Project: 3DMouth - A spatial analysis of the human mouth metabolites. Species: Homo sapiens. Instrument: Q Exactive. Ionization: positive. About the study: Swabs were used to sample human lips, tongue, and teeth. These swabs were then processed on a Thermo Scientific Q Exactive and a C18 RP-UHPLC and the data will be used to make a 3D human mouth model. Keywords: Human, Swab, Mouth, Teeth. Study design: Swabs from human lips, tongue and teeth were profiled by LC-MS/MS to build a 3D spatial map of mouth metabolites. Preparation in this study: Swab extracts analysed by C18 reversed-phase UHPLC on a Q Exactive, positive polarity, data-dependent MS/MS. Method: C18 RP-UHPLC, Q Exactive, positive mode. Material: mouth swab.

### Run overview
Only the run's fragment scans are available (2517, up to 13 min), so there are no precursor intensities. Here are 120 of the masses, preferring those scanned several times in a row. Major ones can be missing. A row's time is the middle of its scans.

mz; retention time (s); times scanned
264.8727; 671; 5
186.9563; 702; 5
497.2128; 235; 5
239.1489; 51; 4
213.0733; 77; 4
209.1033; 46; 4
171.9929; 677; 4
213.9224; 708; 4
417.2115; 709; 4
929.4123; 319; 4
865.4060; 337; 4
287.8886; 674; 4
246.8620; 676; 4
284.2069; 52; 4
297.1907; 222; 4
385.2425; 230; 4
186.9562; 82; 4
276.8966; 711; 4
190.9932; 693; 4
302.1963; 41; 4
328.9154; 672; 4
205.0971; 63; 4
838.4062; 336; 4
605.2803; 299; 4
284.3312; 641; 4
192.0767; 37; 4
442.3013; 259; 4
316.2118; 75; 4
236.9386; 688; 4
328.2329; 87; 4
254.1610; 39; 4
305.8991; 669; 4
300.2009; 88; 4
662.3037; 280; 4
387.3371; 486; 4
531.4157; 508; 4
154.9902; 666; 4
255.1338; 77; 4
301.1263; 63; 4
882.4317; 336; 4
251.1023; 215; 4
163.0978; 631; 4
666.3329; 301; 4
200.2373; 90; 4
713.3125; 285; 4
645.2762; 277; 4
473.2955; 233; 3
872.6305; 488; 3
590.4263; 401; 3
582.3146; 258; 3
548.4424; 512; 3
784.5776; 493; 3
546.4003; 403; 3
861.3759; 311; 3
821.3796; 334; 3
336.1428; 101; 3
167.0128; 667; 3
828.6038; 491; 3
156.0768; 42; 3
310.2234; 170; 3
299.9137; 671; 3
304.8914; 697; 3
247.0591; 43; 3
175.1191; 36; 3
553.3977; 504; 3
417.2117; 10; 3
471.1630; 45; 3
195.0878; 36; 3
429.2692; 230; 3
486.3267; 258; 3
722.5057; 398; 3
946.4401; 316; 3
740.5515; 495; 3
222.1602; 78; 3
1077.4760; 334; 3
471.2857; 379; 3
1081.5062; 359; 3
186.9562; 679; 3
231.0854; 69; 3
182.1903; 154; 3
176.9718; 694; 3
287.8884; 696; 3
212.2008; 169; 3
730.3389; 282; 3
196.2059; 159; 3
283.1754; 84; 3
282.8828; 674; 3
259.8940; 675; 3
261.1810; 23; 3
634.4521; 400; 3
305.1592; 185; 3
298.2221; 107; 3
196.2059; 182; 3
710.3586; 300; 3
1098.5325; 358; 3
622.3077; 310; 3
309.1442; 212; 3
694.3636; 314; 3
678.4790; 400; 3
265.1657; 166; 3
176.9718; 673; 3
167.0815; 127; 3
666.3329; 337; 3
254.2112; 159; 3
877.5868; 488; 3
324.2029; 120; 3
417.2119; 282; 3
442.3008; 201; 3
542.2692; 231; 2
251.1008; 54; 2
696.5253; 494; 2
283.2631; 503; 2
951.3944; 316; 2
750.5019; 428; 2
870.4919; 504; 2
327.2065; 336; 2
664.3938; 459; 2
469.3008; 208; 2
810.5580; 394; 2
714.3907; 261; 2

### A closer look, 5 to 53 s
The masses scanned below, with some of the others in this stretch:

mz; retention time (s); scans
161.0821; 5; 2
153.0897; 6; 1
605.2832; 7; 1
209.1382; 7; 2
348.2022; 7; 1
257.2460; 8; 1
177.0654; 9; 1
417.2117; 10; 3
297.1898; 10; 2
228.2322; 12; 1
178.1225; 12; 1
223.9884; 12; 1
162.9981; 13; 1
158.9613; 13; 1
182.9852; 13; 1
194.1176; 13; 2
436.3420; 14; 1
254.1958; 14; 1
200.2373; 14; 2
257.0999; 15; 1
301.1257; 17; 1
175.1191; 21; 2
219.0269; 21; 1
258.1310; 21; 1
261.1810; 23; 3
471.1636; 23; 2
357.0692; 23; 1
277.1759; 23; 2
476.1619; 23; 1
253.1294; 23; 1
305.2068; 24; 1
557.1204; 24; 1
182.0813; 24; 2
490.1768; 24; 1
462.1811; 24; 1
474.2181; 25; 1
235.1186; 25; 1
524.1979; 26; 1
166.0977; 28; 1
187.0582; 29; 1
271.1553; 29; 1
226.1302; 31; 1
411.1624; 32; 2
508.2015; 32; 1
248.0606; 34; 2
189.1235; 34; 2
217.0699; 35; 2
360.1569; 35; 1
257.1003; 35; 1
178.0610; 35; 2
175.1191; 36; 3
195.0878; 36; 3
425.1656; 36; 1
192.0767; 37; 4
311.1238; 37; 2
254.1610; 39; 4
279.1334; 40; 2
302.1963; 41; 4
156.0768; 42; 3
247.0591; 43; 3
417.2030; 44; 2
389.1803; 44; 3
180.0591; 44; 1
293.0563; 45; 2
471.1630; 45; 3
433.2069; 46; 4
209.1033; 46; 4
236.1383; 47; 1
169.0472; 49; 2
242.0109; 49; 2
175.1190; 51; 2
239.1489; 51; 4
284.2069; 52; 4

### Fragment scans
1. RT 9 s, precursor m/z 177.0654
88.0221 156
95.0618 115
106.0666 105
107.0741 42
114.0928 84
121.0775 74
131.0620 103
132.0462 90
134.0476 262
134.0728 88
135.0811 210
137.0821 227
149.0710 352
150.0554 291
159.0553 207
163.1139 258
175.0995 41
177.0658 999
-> Best ion formula, uncertain: C9H9N2O2+. This scan alone may not settle the call.

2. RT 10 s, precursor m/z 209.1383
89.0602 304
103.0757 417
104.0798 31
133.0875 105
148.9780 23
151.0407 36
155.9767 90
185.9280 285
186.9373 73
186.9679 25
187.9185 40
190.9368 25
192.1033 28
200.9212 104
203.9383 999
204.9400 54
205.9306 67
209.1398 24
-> Composition C9H21O5+; not identified further. Much of the strong signal is not assigned to this ion.

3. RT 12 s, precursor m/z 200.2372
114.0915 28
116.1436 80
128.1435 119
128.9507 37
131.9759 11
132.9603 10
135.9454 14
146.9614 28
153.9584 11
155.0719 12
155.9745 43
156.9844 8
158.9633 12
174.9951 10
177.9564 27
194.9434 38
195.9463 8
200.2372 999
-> Best ion formula, uncertain: C13H30N+. This scan alone may not settle the call.

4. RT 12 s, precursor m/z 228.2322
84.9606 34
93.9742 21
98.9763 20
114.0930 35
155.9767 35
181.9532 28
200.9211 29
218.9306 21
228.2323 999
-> Best ion formula, uncertain: C14H30NO+. This scan alone may not settle the call.

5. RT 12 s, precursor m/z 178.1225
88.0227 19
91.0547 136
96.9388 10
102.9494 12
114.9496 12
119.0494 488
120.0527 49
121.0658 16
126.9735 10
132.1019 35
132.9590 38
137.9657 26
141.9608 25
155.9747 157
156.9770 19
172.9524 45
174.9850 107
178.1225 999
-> Best ion formula, uncertain: C11H16NO+. Confidence 0.87.
Peaks:
- 91.0547 C7H7+ (loss of C4H9NO)
- 119.0494 C8H7O+ (loss of C3H9N)
- 178.1225 precursor

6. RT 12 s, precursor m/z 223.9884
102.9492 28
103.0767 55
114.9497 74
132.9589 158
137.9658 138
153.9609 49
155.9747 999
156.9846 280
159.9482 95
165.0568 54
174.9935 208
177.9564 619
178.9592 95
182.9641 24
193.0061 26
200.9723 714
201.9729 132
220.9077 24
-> Likely inorganic or metal-containing ion. Confidence 0.80.

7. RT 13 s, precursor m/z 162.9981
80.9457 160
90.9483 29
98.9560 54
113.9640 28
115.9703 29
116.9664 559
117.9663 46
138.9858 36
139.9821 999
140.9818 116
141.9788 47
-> Likely inorganic or metal-containing ion. Confidence 0.80.

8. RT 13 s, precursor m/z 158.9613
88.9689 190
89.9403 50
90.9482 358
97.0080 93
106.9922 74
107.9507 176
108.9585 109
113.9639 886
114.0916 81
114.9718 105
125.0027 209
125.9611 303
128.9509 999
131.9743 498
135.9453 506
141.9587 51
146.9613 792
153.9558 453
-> Likely salt cluster ion. Confidence 0.80.

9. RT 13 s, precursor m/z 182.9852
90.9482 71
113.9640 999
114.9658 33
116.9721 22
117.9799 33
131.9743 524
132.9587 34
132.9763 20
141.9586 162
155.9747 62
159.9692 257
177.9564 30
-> Likely inorganic or metal-containing ion. Confidence 0.80.

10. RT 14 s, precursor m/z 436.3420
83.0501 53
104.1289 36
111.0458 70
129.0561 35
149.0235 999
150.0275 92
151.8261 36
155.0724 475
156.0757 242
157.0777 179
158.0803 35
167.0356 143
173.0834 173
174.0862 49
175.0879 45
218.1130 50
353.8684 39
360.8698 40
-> Best ion formula, uncertain: C26H46NO4+. Confidence 0.82. Likely class: Benzene and substituted derivatives. This scan alone may not settle the call.
Peaks:
- 83.0501 C5H7O+
- 149.0235 C8H5O3+

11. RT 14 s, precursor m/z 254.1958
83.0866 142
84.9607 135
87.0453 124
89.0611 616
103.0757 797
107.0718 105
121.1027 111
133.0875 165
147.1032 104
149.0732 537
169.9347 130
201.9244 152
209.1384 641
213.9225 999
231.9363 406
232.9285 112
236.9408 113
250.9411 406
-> Neutral losses: C2H7N to 209.1384. Fragments with one fitting formula: 83.0866 C6H11+.

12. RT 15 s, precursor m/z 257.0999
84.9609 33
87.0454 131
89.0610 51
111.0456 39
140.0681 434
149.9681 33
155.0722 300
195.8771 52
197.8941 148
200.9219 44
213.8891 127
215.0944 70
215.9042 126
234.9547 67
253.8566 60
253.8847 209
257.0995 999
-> Composition C10H18NaO6+; not identified further. Another ion of the same compound would help confirm this. Much of the strong signal is not assigned to this ion.

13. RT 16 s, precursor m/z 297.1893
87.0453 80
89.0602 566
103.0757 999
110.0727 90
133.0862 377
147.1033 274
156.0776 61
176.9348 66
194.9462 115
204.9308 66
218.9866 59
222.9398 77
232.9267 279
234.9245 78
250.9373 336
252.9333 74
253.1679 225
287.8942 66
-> Tentatively hexaethylene glycol monomethyl ether, COCCOCCOCCOCCOCCOCCO (C13H28O7, [M+H]+). Confidence 0.65.
Ranked candidates for C13H28O7 [M+H]+:
- hexaethylene glycol monomethyl ether, COCCOCCOCCOCCOCCOCCO 0.65
- not listed 0.35
Peaks:
- 89.0602 C4H9O2+
- 103.0757 C5H11O2+

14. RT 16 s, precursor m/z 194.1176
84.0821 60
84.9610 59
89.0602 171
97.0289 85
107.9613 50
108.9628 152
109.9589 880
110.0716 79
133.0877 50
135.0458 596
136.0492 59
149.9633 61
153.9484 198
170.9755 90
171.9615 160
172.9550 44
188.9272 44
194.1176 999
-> Best ion formula, uncertain: C11H16NO2+. Much of the strong signal is not assigned to this ion.

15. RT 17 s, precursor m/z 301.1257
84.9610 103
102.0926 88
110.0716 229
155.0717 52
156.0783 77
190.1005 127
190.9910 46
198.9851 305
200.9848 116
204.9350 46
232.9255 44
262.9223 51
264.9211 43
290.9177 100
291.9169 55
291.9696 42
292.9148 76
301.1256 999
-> Not annotated.

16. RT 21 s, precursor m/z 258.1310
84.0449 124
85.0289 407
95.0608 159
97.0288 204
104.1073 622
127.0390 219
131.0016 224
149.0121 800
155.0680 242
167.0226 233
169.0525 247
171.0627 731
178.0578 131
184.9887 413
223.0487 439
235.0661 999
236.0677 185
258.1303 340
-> Fragments with one fitting formula: 104.1073 C5H14NO+, 95.0608 C5H7N2+.

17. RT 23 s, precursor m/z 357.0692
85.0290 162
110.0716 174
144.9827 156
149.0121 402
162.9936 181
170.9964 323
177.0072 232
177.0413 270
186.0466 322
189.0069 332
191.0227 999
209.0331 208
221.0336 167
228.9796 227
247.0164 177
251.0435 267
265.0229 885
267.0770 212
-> Likely metal adduct ion. Confidence 0.77.

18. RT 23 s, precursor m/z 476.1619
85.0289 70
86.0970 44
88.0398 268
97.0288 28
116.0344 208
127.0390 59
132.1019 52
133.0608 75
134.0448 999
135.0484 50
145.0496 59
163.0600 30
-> Fragments with one fitting formula: 116.0344 C4H6NO3+, 88.0398 C3H6NO2+, 85.0289 C4H5O2+.

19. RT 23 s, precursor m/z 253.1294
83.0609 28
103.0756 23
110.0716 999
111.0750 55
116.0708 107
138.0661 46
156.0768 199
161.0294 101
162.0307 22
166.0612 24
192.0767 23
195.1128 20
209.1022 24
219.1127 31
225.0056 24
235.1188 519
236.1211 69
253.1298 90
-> Tentatively Histidylproline, NC(Cc1c[nH]cn1)C(=O)N1CCCC1C(=O)O or a related isomer (C11H16N4O3, [M+H]+). Confidence 0.53. Likely class: Carboxylic acids and derivatives.
Peaks:
- 110.0716 C5H8N3+
- 116.0708 C5H10NO2+
- 138.0661 C6H8N3O+
- 156.0768 C6H10N3O2+ (loss of C5H7NO)
- 235.1188 C11H15N4O2+ (loss of H2O)
- 253.1298 precursor

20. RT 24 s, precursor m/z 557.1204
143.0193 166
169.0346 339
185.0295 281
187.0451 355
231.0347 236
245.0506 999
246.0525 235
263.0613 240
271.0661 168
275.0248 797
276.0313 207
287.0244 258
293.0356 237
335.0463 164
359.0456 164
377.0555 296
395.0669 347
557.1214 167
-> Neutral losses: C6H10O5 to 395.0669, C6H12O6 to 377.0555.

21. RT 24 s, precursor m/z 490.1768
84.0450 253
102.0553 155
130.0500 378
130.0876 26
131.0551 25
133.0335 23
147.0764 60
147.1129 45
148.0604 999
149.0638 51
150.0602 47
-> Probably not a sample metabolite as such: magnesium adduct ion, MgC17H30N4O11+. Confidence 0.56.

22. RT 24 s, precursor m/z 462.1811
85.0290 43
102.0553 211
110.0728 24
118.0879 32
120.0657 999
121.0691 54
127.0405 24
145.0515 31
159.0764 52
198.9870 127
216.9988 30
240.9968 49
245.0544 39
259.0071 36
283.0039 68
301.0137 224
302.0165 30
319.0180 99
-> Fragments with one fitting formula: 159.0764 C6H11N2O3+, 120.0657 C4H10NO3+, 102.0553 C4H8NO2+.

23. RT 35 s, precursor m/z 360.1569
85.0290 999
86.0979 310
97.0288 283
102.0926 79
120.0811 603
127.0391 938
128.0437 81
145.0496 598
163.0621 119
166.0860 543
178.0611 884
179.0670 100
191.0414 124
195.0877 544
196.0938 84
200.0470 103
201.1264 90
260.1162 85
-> Fragments with one fitting formula: 120.0811 C8H10N+, 97.0288 C5H5O2+, 85.0290 C4H5O2+.

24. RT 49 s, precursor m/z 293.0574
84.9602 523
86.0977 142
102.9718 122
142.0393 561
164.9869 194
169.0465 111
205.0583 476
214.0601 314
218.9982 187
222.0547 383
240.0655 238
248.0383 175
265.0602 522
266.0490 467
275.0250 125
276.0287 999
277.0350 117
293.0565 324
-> Probably not a sample metabolite as such: iron adduct ion, FeC10H18N2O3Na+. Confidence 0.59.

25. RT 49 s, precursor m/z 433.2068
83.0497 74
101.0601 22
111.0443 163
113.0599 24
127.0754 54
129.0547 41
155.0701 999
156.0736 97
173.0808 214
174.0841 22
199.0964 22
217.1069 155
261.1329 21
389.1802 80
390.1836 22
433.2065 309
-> Tentatively 1,4,7,14,17,20-hexaoxacyclohexacosane-8,13,21,26-tetrone, O=C1CCCCC(=O)OCCOCCOC(=O)CCCCC(=O)OCCOCCO1 (C20H32O10, [M+H]+). Confidence 0.67. Likely class: Carboxylic acids and derivatives.
Ranked candidates for C20H32O10 [M+H]+:
- 1,4,7,14,17,20-hexaoxacyclohexacosane-8,13,21,26-tetrone, O=C1CCCCC(=O)OCCOCCOC(=O)CCCCC(=O)OCCOCCO1 0.67
- not listed 0.33
Peaks:
- 83.0497 C5H7O+
- 111.0443 C6H7O2+
- 127.0754 C7H11O2+
- 129.0547 C6H9O3+
- 217.1069 C10H17O5+
- 389.1802 C18H29O9+ (loss of C2H4O)
- 433.2065 precursor

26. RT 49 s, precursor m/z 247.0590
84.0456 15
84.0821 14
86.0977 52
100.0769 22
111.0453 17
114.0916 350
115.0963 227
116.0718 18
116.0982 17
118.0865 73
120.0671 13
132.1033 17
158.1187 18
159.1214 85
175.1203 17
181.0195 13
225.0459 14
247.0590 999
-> Fragments with one fitting formula: 118.0865 C5H12NO2+, 116.0718 C5H10NO2+, 100.0769 C5H10NO+.

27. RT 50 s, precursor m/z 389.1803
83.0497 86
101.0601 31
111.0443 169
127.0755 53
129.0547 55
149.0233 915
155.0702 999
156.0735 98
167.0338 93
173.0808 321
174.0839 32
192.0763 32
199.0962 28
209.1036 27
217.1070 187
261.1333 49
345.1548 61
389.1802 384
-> Tentatively 1,4,7,14,17-pentaoxacyclotricosane-8,13,18,23-tetrone, O=C1CCCCC(=O)OCCOC(=O)CCCCC(=O)OCCOCCO1 (C18H28O9, [M+H]+). Confidence 0.65.
Ranked candidates for C18H28O9 [M+H]+:
- 1,4,7,14,17-pentaoxacyclotricosane-8,13,18,23-tetrone, O=C1CCCCC(=O)OCCOC(=O)CCCCC(=O)OCCOCCO1 0.65
- not listed 0.35
Peaks:
- 83.0497 C5H7O+
- 111.0443 C6H7O2+
- 127.0755 C7H11O2+
- 129.0547 C6H9O3+
- 149.0233 C8H5O3+
- 167.0338 C8H7O4+
- 217.1070 C10H17O5+
- 261.1333 C12H21O6+
- 345.1548 C16H25O8+ (loss of C2H4O)
- 389.1802 precursor

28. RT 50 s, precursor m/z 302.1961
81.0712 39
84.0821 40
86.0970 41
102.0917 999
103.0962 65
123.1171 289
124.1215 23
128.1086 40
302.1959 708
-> Tentatively CC1(C)CC(OC(=O)CCC(=O)O)CC(C)(C)N1CCO (C15H27NO5, [M+H]+). Confidence 0.66.
Ranked candidates for C15H27NO5 [M+H]+:
- CC1(C)CC(OC(=O)CCC(=O)O)CC(C)(C)N1CCO 0.66
- CC1(C)CC(O)CC(C)(C)N1CCOC(=O)CCC(=O)O 0.05
- CCON1C(C)(C)CC(OC(=O)CCC(=O)O)CC1(C)C 0.04
- CC(O)N1C(C)(C)CC(OC(=O)CCC(=O)O)CC1(C)C 0.03
- not listed 0.22
Peaks:
- 86.0970 C5H12N+
- 102.0917 C5H12NO+
- 123.1171 C9H15+
- 302.1959 precursor

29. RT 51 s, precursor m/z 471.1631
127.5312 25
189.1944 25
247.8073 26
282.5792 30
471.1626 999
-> Composition C20H32KO10+; not identified further. Another ion of the same compound would help confirm this.

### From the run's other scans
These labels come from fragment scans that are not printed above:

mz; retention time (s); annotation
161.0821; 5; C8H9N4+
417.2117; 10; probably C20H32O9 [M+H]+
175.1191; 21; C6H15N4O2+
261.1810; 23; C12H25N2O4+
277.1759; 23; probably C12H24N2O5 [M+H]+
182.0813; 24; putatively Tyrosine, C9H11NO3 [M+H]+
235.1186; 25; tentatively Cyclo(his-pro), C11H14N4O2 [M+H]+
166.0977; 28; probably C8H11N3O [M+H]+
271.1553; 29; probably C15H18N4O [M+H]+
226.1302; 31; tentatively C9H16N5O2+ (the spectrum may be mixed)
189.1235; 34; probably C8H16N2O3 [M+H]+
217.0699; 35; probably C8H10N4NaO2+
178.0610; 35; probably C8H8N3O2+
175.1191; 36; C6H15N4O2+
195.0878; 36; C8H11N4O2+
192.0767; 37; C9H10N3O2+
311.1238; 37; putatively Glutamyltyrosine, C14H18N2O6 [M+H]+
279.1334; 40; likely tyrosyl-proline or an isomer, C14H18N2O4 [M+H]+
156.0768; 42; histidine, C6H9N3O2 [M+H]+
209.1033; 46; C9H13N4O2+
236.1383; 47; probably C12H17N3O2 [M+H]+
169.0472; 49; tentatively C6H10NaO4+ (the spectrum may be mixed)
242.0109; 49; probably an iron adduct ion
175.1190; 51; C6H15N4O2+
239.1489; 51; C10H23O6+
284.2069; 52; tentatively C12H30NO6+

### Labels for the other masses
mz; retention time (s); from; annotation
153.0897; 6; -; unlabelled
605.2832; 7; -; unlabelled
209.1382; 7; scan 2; probably C9H21O5+ (the spectrum may be mixed)
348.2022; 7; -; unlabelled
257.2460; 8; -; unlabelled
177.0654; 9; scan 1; tentatively C9H9N2O2+
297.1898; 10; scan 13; tentatively hexaethylene glycol monomethyl ether, C13H28O7 [M+H]+, usually a lab contaminant
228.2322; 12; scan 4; tentatively C14H30NO+
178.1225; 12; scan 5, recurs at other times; tentatively C11H16NO+ (perhaps background, or a peak's tail)
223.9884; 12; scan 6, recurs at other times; probably an inorganic or metal-containing ion (perhaps background, or a peak's tail)
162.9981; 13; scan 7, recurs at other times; probably an inorganic or metal-containing ion (perhaps background, or a peak's tail)
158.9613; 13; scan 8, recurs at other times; probably a salt cluster ion (perhaps background, or a peak's tail)
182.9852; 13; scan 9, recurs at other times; probably an inorganic or metal-containing ion (perhaps background, or a peak's tail)
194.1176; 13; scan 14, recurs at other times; tentatively C11H16NO2+ (the spectrum may be mixed) (perhaps background, or a peak's tail)
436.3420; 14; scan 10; tentatively C26H46NO4+
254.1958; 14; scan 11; unlabelled
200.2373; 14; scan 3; tentatively C13H30N+
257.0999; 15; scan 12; probably C10H18NaO6+ (the spectrum may be mixed)
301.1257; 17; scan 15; unlabelled
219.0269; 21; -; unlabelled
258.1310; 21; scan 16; unlabelled
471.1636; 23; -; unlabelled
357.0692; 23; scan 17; probably a metal adduct ion
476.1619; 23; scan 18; unlabelled
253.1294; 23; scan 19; tentatively Histidylproline or an isomer, C11H16N4O3 [M+H]+
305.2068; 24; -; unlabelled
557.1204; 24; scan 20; unlabelled
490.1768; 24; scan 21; probably a magnesium adduct ion
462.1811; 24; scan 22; unlabelled
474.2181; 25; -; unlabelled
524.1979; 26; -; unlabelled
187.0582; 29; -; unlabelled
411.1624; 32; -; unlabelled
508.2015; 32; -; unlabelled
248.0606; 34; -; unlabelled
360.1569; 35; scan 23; unlabelled
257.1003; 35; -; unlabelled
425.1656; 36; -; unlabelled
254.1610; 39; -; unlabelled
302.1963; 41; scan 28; tentatively CC1(C)CC(OC(=O)CCC(=O)O)CC(C)(C)N1CCO, C15H27NO5 [M+H]+, usually a lab contaminant
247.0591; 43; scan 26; unlabelled
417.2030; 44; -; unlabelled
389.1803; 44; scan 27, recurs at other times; tentatively 1,4,7,14,17-pentaoxacyclotricosane-8,13,18,23-tetrone, C18H28O9 [M+H]+, usually a lab contaminant (perhaps background, or a peak's tail)
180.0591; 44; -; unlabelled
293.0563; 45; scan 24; probably an iron adduct ion
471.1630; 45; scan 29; probably C20H32KO10+
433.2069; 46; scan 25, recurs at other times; tentatively 1,4,7,14,17,20-hexaoxacyclohexacosane-8,13,21,26-tetrone, C20H32O10 [M+H]+, usually a lab contaminant (perhaps background, or a peak's tail)